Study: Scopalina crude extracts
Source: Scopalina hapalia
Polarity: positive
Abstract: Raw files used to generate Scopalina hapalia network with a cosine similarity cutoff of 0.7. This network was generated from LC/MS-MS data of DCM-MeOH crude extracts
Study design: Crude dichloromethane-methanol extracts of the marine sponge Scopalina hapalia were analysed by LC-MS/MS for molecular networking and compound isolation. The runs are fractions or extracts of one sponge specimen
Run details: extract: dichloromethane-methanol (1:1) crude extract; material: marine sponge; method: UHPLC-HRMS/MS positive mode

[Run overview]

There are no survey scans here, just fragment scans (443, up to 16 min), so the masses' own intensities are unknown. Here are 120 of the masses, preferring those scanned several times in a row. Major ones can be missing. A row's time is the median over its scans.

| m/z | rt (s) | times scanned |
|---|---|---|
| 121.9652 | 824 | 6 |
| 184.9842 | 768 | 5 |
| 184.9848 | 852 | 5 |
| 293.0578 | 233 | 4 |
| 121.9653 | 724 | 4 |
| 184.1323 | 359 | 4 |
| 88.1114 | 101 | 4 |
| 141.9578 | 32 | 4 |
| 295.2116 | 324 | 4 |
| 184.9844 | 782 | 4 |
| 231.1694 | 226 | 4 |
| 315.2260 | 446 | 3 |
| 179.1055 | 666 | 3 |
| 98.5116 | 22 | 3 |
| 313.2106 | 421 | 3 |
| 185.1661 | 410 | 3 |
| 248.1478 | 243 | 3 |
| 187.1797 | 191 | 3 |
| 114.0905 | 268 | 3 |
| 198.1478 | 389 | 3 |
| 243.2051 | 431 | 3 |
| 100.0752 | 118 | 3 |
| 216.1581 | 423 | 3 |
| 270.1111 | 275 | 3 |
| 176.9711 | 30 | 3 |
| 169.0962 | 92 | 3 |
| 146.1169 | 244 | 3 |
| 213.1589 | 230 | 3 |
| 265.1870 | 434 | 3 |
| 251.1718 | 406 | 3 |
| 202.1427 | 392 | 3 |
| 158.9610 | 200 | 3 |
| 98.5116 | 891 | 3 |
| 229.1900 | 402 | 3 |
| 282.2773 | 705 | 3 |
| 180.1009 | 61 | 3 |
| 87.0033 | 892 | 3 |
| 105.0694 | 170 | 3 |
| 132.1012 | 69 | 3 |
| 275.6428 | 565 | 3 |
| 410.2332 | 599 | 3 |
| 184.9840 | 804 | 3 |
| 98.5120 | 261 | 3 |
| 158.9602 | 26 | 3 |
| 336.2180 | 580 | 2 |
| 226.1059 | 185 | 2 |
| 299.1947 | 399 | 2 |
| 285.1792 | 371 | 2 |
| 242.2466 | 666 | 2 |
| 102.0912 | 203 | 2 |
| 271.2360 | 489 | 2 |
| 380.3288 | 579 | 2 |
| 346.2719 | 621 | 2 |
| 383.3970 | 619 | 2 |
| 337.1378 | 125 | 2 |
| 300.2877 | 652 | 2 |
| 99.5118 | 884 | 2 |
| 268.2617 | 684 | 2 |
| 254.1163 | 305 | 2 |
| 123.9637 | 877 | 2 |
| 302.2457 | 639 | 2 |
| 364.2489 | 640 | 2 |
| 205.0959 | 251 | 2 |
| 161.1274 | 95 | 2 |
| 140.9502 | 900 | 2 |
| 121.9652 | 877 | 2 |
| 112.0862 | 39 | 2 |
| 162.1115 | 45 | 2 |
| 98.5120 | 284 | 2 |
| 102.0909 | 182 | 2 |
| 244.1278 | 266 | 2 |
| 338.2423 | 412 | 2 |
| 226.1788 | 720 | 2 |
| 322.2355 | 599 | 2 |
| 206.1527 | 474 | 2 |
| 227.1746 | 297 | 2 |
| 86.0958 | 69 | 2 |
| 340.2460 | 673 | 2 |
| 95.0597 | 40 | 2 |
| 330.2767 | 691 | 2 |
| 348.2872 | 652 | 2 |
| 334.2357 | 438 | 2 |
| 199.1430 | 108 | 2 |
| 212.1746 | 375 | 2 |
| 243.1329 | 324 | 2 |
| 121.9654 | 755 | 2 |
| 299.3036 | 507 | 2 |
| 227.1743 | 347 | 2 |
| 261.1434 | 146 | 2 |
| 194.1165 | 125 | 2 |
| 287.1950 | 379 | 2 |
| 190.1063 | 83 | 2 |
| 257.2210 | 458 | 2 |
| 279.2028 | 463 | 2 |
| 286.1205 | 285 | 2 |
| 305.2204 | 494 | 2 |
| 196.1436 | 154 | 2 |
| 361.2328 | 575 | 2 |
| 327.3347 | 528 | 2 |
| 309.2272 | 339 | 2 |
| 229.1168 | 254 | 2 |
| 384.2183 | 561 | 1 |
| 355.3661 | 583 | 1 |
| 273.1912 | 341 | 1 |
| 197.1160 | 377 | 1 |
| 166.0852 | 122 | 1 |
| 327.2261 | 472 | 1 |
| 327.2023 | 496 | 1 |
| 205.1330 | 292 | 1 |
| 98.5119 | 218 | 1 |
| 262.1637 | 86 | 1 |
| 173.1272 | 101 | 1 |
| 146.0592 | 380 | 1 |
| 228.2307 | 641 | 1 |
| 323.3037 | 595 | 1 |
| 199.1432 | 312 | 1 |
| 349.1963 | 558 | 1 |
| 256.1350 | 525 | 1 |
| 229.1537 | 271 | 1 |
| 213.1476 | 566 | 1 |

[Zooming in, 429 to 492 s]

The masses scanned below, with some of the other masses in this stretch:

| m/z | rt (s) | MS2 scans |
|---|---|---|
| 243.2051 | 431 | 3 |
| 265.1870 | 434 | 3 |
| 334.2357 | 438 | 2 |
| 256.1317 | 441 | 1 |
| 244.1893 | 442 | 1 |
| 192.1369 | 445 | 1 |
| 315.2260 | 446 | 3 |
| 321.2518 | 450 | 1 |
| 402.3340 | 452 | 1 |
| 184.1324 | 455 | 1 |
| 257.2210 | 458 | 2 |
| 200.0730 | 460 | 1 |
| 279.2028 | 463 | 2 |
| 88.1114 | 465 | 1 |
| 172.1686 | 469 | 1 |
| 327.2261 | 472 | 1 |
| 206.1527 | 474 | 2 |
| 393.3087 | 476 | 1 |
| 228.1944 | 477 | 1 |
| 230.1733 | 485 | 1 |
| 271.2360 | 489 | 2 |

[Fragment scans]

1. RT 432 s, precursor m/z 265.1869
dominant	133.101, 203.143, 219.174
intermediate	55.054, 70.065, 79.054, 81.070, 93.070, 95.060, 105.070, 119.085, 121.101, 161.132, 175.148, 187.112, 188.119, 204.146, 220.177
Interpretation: Ion formula C13H26N2NaO2+; adduct and structure open. Another ion of the same compound would help confirm this. Some main peaks are unassigned, so the spectrum may be mixed.

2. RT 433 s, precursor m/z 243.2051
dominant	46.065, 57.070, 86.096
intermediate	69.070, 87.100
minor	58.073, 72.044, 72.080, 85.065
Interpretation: C13H27N2O2+; most likely C13H26N2O2 as [M+H]+. No structure assigned. Likely class: Carboxylic acids and derivatives.
Assigned peaks:
- 86.096 = C5H12N+ (C8H15NO2 lost)
- 69.070 = C5H9+ (C8H18N2O2 lost)
- 57.070 = C4H9+ (C9H18N2O2 lost)
- 46.065 = C2H8N+ (C11H19NO2 lost)

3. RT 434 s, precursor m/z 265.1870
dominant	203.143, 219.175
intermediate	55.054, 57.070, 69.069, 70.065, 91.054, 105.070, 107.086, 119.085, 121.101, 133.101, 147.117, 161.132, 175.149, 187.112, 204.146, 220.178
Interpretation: Elutes with scan 2, and together they fit one molecule, C13H26N2O2, as [M+H]+ there and [M+Na]+ here. So this ion is probably C13H26N2NaO2+.

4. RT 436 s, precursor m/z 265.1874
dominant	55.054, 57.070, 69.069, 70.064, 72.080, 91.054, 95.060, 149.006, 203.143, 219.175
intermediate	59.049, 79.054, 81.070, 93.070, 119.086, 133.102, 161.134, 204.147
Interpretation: Comes out with scan 2, and together they fit one molecule, C13H26N2O2, as [M+H]+ there and [M+Na]+ here. That would make the ion C13H26N2NaO2+.
Assigned peaks:
- 133.102 = C10H13+
- 119.086 = C9H11+
- 95.060 = C5H7N2+
- 93.070 = C7H9+
- 91.054 = C7H7+
- 81.070 = C6H9+ (C7H17N2NaO2 lost)
- 79.054 = C6H7+
- 72.080 = C4H10N+ (C9H16NNaO2 lost)
- 70.064 = C4H8N+ (C9H18NNaO2 lost)
- 69.069 = C5H9+ (C8H17N2NaO2 lost)
- 59.049 = C3H7O+
- 57.070 = C4H9+
- 55.054 = C4H7+

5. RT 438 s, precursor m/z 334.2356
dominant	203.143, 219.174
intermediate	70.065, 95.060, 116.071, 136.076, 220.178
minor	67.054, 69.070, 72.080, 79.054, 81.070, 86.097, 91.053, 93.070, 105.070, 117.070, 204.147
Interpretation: C20H32NO3+; most likely C20H31NO3 as [M+H]+. No structure assigned. Likely class: Carboxylic acids and derivatives.
Assigned peaks:
- 219.174 = C15H23O+ (C5H9NO2 lost)
- 203.143 = C14H19O+ (C6H13NO2 lost)
- 136.076 = C8H10NO+ (C12H22O2 lost)
- 116.071 = C5H10NO2+
- 105.070 = C8H9+
- 81.070 = C6H9+
- 70.065 = C4H8N+
Candidates for C20H31NO3 [M+H]+, with the chance of each:
- CC(C)(C)c1cc(CN2CCCC2C(=O)O)cc(C(C)(C)C)c1O (in silico): 22%
- none of these: 78%

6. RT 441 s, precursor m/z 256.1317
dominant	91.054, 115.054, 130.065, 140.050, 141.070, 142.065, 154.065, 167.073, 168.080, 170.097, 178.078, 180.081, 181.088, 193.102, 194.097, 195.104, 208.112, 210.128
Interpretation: Ion formula C16H18NO2+; adduct and structure open.
Assigned peaks:
- 210.128 = C15H16N+ (CH2O2 lost)
- 208.112 = C15H14N+ (CH4O2 lost)
- 195.104 = C14H13N+•
- 194.097 = C14H12N+ (C2H6O2 lost)
- 193.102 = C15H13+ (CH5NO2 lost)
- 181.088 = C13H11N+•
- 180.081 = C13H10N+ (C3H8O2 lost)
- 178.078 = C14H10+•
- 170.097 = C12H12N+ (C4H6O2 lost)
- 168.080 = C12H10N+ (C4H8O2 lost)
- 167.073 = C12H9N+•
- 154.065 = C11H8N+ (C5H10O2 lost)
- 142.065 = C10H8N+ (C6H10O2 lost)
- 141.070 = C11H9+ (C5H9NO2 lost)
- 140.050 = C10H6N+ (C6H12O2 lost)
- 130.065 = C9H8N+ (C7H10O2 lost)
- 115.054 = C9H7+ (C7H11NO2 lost)
- 91.054 = C7H7+ (C9H11NO2 lost)

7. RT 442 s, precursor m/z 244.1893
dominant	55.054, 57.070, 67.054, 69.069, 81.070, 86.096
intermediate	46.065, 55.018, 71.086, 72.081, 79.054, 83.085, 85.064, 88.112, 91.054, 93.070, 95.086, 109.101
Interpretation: C13H26NO3+; most likely C13H25NO3 as [M+H]+. No structure assigned.
Assigned peaks:
- 109.101 = C8H13+ (C5H13NO3 lost)
- 95.086 = C7H11+ (C6H15NO3 lost)
- 93.070 = C7H9+
- 91.054 = C7H7+
- 88.112 = C5H14N+ (C8H12O3 lost)
- 86.096 = C5H12N+ (C8H14O3 lost)
- 85.064 = C5H9O+ (C8H17NO2 lost)
- 83.085 = C6H11+ (C7H15NO3 lost)
- 81.070 = C6H9+ (C7H17NO3 lost)
- 79.054 = C6H7+
- 72.081 = C4H10N+ (C9H16O3 lost)
- 71.086 = C5H11+ (C8H15NO3 lost)
- 69.069 = C5H9+ (C8H17NO3 lost)
- 67.054 = C5H7+ (C8H19NO3 lost)
- 57.070 = C4H9+ (C9H17NO3 lost)
- 55.054 = C4H7+ (C9H19NO3 lost)
- 55.018 = C3H3O+ (C10H23NO2 lost)
- 46.065 = C2H8N+ (C11H18O3 lost)

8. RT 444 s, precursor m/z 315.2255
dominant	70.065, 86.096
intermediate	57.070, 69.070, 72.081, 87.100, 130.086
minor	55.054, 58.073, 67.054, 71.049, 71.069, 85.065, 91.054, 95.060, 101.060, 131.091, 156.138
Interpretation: C16H31N2O4+; most likely C16H30N2O4 as [M+H]+. No structure assigned.
Assigned peaks:
- 130.086 = C6H12NO2+ (C10H19NO2 lost)
- 101.060 = C5H9O2+
- 86.096 = C5H12N+
- 72.081 = C4H10N+
- 70.065 = C4H8N+
- 69.070 = C5H9+
- 57.070 = C4H9+

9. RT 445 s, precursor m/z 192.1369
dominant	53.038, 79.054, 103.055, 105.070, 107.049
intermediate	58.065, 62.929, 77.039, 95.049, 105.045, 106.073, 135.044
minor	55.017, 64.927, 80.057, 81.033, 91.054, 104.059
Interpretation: C12H18NO+; most likely C12H17NO as [M+H]+. No structure assigned.
Assigned peaks:
- 107.049 = C7H7O+ (C5H11N lost)
- 105.070 = C8H9+ (C4H9NO lost)
- 103.055 = C8H7+ (C4H11NO lost)
- 95.049 = C6H7O+ (C6H11N lost)
- 79.054 = C6H7+ (C6H11NO lost)
- 77.039 = C6H5+ (C6H13NO lost)
- 58.065 = C3H8N+ (C9H10O lost)
- 53.038 = C4H5+ (C8H13NO lost)
Candidates for C12H17NO [M+H]+, with the chance of each:
- N-Phenethylisobutyramide, CC(C)C(=O)NCCc1ccccc1: 18%
- C4 0 N-Acyl 2-phenylethylamine, CCCC(=O)NCCc1ccccc1: 3%
- none of these: 79%

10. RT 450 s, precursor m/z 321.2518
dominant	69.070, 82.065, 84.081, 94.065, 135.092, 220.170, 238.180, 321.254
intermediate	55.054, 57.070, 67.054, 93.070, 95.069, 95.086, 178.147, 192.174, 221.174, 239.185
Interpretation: Tentative composition C19H33N2O2+.
Assigned peaks:
- 321.254 = precursor
- 238.180 = C14H24NO2+ (C5H9N lost)
- 220.170 = C14H22NO+ (C5H11NO lost)
- 192.174 = C13H22N+ (C6H11NO2 lost)
- 178.147 = C11H18N2+•
- 135.092 = C8H11N2+ (C11H22O2 lost)
- 95.086 = C7H11+
- 94.065 = C6H8N+
- 93.070 = C7H9+
- 84.081 = C5H10N+
- 82.065 = C5H8N+
- 69.070 = C5H9+
- 67.054 = C5H7+
- 57.070 = C4H9+
- 55.054 = C4H7+

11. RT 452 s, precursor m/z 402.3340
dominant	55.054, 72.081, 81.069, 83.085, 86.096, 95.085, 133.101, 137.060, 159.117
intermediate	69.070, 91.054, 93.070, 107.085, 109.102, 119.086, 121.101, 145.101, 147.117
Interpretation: C26H44NO2+; most likely C26H43NO2 as [M+H]+. No structure assigned.
Assigned peaks:
- 159.117 = C12H15+
- 147.117 = C11H15+
- 145.101 = C11H13+
- 137.060 = C8H9O2+
- 133.101 = C10H13+
- 121.101 = C9H13+
- 119.086 = C9H11+
- 107.085 = C8H11+
- 95.085 = C7H11+
- 93.070 = C7H9+
- 91.054 = C7H7+
- 86.096 = C5H12N+
- 83.085 = C6H11+
- 81.069 = C6H9+
- 72.081 = C4H10N+
- 69.070 = C5H9+
- 55.054 = C4H7+

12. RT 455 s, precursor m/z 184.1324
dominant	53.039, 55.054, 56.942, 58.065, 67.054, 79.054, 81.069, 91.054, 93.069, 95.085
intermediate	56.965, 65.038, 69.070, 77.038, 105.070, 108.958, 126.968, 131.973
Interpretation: Tentative composition C10H18NO2+. The call may need more than this one scan.
Assigned peaks:
- 105.070 = C8H9+
- 95.085 = C7H11+ (C3H7NO2 lost)
- 93.069 = C7H9+ (C3H9NO2 lost)
- 91.054 = C7H7+
- 81.069 = C6H9+ (C4H9NO2 lost)
- 79.054 = C6H7+ (C4H11NO2 lost)
- 77.038 = C6H5+
- 69.070 = C5H9+ (C5H9NO2 lost)
- 67.054 = C5H7+ (C5H11NO2 lost)
- 65.038 = C5H5+ (C5H13NO2 lost)
- 58.065 = C3H8N+ (C7H10O2 lost)
- 55.054 = C4H7+ (C6H11NO2 lost)
- 53.039 = C4H5+ (C6H13NO2 lost)

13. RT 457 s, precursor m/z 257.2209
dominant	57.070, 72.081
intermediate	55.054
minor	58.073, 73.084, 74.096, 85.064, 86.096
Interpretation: C14H29N2O2+; most likely C14H28N2O2 as [M+H]+. No structure assigned. Likely class: Carboxylic acids and derivatives.
Assigned peaks:
- 74.096 = C4H12N+ (C10H17NO2 lost)
- 72.081 = C4H10N+ (C10H19NO2 lost)
- 57.070 = C4H9+
- 55.054 = C4H7+

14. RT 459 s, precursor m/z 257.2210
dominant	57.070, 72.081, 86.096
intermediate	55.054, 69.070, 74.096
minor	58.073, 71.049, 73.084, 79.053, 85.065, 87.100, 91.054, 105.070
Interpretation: C14H29N2O2+; most likely C14H28N2O2 as [M+H]+. No structure assigned. Likely class: Carboxylic acids and derivatives.
Assigned peaks:
- 86.096 = C5H12N+ (C9H17NO2 lost)
- 74.096 = C4H12N+ (C10H17NO2 lost)
- 72.081 = C4H10N+ (C10H19NO2 lost)
- 69.070 = C5H9+ (C9H20N2O2 lost)
- 57.070 = C4H9+
- 55.054 = C4H7+

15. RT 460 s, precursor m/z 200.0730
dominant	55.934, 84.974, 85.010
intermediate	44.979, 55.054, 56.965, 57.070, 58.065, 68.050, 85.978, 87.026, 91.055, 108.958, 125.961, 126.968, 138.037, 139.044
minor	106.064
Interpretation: Low-mass fragments fit 91.055 C7H7+, 68.050 C4H6N+, 58.065 C3H8N+, 57.070 C4H9+, 55.054 C4H7+. Ranked ion formulas (unconfirmed): C9H14NO2S+, score 0.41. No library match.

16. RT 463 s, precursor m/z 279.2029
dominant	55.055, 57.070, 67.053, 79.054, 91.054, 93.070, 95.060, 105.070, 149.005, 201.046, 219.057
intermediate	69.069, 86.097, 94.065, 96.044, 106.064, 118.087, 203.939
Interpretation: Tentative composition C14H28N2NaO2+. Another ion of the same compound would help confirm this.
Assigned peaks:
- 118.087 = C5H12NO2+ (C9H16NNa lost)
- 106.064 = C7H8N+
- 105.070 = C8H9+
- 96.044 = C5H6NO+
- 95.060 = C5H7N2+
- 94.065 = C6H8N+
- 93.070 = C7H9+
- 91.054 = C7H7+
- 86.097 = C5H12N+ (C9H16NNaO2 lost)
- 79.054 = C6H7+
- 69.069 = C5H9+
- 67.053 = C5H7+
- 57.070 = C4H9+
- 55.055 = C4H7+

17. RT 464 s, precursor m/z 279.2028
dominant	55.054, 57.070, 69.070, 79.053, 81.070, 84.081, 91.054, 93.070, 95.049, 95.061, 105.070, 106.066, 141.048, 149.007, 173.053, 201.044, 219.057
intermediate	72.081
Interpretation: Low-mass fragments fit 84.081 C5H10N+, 81.070 C6H9+, 79.053 C6H7+, 69.070 C5H9+, 57.070 C4H9+, 55.054 C4H7+. Formula: undetermined. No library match.

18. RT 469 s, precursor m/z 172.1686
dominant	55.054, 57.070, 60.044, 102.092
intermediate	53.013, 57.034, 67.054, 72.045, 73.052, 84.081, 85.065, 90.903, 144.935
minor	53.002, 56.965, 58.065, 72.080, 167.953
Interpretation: C10H22NO+; most likely C10H21NO as [M+H]+. No structure assigned.
Assigned peaks:
- 102.092 = C5H12NO+ (C5H10 lost)
- 85.065 = C5H9O+ (C5H13N lost)
- 84.081 = C5H10N+ (C5H12O lost)
- 72.045 = C3H6NO+ (C7H16 lost)
- 67.054 = C5H7+
- 60.044 = C2H6NO+ (C8H16 lost)
- 57.070 = C4H9+ (C6H13NO lost)
- 57.034 = C3H5O+ (C7H17N lost)
- 55.054 = C4H7+ (C6H15NO lost)
Candidates for C10H21NO [M+H]+, with the chance of each:
- 3-methyl-N-(2-methylbutyl)butanamide, CCC(C)CNC(=O)CC(C)C: 24%
- none of these: 76%

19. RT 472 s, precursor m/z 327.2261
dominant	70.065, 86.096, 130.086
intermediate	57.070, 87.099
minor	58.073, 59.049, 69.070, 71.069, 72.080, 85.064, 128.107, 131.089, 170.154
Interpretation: Ion formula C17H31N2O4+; adduct and structure open. Likely class: Carboxylic acids and derivatives.
Assigned peaks:
- 130.086 = C6H12NO2+ (C11H19NO2 lost)
- 86.096 = C5H12N+
- 70.065 = C4H8N+
- 57.070 = C4H9+

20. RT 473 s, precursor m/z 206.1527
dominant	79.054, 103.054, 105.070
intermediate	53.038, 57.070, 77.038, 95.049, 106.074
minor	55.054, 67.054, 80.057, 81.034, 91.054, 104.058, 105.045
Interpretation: Ion formula C13H20NO+; adduct and structure open.
Assigned peaks:
- 105.070 = C8H9+ (C5H11NO lost)
- 103.054 = C8H7+ (C5H13NO lost)
- 95.049 = C6H7O+ (C7H13N lost)
- 79.054 = C6H7+ (C7H13NO lost)
- 77.038 = C6H5+ (C7H15NO lost)
- 57.070 = C4H9+ (C9H11NO lost)
- 53.038 = C4H5+ (C9H15NO lost)

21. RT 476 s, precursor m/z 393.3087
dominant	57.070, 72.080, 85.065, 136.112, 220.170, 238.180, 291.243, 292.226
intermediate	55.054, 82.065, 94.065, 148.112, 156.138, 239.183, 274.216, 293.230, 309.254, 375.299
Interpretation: C23H41N2O3+; most likely C23H40N2O3 as [M+H]+. No structure assigned.
Assigned peaks:
- 375.299 = C23H39N2O2+ (H2O lost)
- 309.254 = C18H33N2O2+ (C5H8O lost)
- 292.226 = C18H30NO2+ (C5H11NO lost)
- 291.243 = C18H31N2O+ (C5H10O2 lost)
- 274.216 = C18H28NO+ (C5H13NO2 lost)
- 238.180 = C14H24NO2+ (C9H17NO lost)
- 220.170 = C14H22NO+ (C9H19NO2 lost)
- 156.138 = C9H18NO+
- 148.112 = C10H14N+
- 136.112 = C9H14N+
- 94.065 = C6H8N+
- 85.065 = C5H9O+
- 82.065 = C5H8N+
- 72.080 = C4H10N+
- 57.070 = C4H9+
- 55.054 = C4H7+

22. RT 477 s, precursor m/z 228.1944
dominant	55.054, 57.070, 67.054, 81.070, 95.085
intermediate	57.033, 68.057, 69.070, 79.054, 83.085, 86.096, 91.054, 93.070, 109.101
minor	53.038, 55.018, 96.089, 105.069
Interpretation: Ion formula C13H26NO2+; adduct and structure open.
Assigned peaks:
- 109.101 = C8H13+ (C5H13NO2 lost)
- 95.085 = C7H11+ (C6H15NO2 lost)
- 93.070 = C7H9+
- 91.054 = C7H7+
- 86.096 = C5H12N+ (C8H14O2 lost)
- 83.085 = C6H11+ (C7H15NO2 lost)
- 81.070 = C6H9+ (C7H17NO2 lost)
- 79.054 = C6H7+
- 69.070 = C5H9+ (C8H17NO2 lost)
- 67.054 = C5H7+ (C8H19NO2 lost)
- 57.070 = C4H9+ (C9H17NO2 lost)
- 57.033 = C3H5O+ (C10H21NO lost)
- 55.054 = C4H7+ (C9H19NO2 lost)
- 53.038 = C4H5+ (C9H21NO2 lost)

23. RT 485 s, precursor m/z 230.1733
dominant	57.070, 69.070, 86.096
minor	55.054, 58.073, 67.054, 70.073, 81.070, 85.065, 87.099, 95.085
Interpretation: C12H24NO3+; most likely C12H23NO3 as [M+H]+. No structure assigned. Likely class: Carboxylic acids and derivatives.
Assigned peaks:
- 86.096 = C5H12N+ (C7H12O3 lost)
- 69.070 = C5H9+ (C7H15NO3 lost)
- 57.070 = C4H9+ (C8H15NO3 lost)

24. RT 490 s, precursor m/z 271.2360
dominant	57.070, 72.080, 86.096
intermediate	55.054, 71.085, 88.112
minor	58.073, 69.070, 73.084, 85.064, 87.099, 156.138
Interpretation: C15H31N2O2+; most likely C15H30N2O2 as [M+H]+. No structure assigned. Likely class: Carboxylic acids and derivatives.
Assigned peaks:
- 88.112 = C5H14N+ (C10H17NO2 lost)
- 86.096 = C5H12N+ (C10H19NO2 lost)
- 72.080 = C4H10N+ (C11H21NO2 lost)
- 71.085 = C5H11+
- 57.070 = C4H9+
- 55.054 = C4H7+

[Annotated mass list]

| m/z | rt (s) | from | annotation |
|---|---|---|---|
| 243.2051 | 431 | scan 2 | probably C13H26N2O2 [M+H]+ |
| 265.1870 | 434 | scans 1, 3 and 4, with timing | probably [M+Na]+ of the molecule that gives 243.2051 (C13H26N2O2) |
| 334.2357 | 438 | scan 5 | probably C20H31NO3 [M+H]+ |
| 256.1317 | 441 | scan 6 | C16H18NO2+ |
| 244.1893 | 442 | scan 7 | probably C13H25NO3 [M+H]+ |
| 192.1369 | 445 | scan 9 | probably C12H17NO [M+H]+ |
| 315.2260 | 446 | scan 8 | probably C16H30N2O4 [M+H]+ |
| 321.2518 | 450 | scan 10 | tentatively C19H33N2O2+ |
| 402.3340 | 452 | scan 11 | probably C26H43NO2 [M+H]+ |
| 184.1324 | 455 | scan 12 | tentatively C10H18NO2+ |
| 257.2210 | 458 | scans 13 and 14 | probably C14H28N2O2 [M+H]+ |
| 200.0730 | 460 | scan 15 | unknown |
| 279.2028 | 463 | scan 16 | tentatively C14H28N2NaO2+ |
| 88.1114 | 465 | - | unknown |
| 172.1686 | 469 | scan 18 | probably C10H21NO [M+H]+ |
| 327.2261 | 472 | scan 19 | C17H31N2O4+ |
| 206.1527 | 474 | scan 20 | C13H20NO+ |
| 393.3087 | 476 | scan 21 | probably C23H40N2O3 [M+H]+ |
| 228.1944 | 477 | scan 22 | C13H26NO2+ |
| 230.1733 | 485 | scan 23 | probably C12H23NO3 [M+H]+ |
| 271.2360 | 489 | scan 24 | probably C15H30N2O2 [M+H]+ |

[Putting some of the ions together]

- At 431 s, 2 masses probably come from one molecule, C13H26N2O2: 243.2051 [M+H]+ and 265.1870 [M+Na]+.